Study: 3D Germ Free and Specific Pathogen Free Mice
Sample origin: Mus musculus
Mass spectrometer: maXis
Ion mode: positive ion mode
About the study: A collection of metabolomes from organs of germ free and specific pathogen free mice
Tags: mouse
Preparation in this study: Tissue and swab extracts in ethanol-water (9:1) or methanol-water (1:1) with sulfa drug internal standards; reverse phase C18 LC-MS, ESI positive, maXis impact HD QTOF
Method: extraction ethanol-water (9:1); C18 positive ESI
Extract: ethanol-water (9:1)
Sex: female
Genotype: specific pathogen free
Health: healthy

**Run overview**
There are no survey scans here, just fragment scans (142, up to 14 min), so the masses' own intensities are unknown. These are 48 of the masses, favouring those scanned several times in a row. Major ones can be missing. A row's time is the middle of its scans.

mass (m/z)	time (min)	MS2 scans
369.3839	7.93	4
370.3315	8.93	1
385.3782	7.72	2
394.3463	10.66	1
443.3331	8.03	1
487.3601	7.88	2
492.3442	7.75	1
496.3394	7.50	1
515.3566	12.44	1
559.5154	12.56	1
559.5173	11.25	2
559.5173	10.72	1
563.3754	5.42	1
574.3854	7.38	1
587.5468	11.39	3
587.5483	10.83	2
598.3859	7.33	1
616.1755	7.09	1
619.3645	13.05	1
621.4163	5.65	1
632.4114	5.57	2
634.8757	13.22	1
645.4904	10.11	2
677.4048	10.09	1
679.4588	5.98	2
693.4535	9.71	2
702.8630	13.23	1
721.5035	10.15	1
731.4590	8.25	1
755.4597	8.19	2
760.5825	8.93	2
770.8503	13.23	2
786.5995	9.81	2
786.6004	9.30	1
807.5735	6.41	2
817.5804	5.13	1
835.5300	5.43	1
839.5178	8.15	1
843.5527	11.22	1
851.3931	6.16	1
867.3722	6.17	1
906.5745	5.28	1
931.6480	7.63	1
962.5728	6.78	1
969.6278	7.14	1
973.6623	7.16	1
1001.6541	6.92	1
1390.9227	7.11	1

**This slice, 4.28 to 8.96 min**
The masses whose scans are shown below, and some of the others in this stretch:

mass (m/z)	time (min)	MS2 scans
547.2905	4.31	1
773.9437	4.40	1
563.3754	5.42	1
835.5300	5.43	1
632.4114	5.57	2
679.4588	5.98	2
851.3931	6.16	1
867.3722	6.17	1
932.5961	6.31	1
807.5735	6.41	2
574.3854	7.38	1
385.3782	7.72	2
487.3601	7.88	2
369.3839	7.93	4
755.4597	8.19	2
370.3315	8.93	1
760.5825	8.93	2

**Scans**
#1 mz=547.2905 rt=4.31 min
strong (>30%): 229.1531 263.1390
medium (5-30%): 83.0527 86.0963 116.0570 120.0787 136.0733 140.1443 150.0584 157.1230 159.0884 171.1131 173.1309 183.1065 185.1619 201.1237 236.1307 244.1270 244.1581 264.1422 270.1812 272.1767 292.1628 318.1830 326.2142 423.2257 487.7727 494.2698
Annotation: By mass alone: 157.1230 C9H17O2+, 140.1443 C9H18N+, 86.0963 C5H12N+. No formula scored well. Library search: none.

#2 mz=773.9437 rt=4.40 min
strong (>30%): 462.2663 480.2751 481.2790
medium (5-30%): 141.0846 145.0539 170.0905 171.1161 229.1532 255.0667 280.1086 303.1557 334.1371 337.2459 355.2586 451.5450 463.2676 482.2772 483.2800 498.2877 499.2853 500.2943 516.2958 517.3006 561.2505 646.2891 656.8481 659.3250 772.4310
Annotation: By mass alone: 171.1161 C13H15+. No formula scored well. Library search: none.

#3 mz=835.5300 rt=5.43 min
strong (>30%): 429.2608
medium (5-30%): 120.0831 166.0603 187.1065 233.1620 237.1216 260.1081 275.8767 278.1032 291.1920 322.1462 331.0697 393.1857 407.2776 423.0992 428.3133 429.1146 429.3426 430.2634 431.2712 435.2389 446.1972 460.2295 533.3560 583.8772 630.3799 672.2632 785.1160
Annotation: Tentative composition C48H76NaO10+.
Fragment ions:
291.1920 C16H28NaO3+
393.1857 C28H25O2+
429.2608 C24H38NaO5+
435.2389 C24H35O7+

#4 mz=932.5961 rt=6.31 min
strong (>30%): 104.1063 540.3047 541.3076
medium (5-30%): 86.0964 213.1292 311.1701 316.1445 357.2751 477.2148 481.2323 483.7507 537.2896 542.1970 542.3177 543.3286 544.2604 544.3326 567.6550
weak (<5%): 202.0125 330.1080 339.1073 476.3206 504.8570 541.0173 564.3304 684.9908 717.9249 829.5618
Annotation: By mass alone: 104.1063 C5H14NO+, 86.0964 C5H12N+. No formula scored well. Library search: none.

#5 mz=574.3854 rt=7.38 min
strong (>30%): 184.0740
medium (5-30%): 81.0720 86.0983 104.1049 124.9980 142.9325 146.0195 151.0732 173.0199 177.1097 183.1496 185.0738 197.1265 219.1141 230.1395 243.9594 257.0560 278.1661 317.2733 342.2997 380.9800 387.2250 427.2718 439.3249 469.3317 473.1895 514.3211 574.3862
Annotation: Tentatively the lipid LPC 22:3 (C30H56NO7P, [M+H]+). This scan alone may not settle the call.
Fragment ions:
173.0199 C3H10O6P+
184.0740 C5H15NO4P+
219.1141 C10H20O3P+
230.1395 C11H20NO4+
257.0560 C11H14O5P+
342.2997 C20H40NO3+
574.3862 precursor

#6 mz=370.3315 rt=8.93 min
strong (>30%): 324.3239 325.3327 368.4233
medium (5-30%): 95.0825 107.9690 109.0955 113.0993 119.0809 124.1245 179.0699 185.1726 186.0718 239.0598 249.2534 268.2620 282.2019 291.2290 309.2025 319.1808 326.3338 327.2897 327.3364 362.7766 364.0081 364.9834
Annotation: Tentative composition C22H44NO3+.

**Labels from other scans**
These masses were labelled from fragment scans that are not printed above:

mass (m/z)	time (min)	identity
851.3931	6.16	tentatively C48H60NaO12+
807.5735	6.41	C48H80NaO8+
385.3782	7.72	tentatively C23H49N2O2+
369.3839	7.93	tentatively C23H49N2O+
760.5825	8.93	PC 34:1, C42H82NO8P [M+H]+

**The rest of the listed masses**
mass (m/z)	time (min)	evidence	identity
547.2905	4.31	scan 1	not assigned
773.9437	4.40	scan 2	not assigned
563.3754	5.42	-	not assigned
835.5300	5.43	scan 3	tentatively C48H76NaO10+
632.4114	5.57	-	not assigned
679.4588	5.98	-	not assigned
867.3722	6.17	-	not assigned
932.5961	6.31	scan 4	not assigned
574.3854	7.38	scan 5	tentatively LPC 22:3, C30H56NO7P [M+H]+
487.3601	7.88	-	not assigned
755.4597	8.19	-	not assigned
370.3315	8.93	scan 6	tentatively C22H44NO3+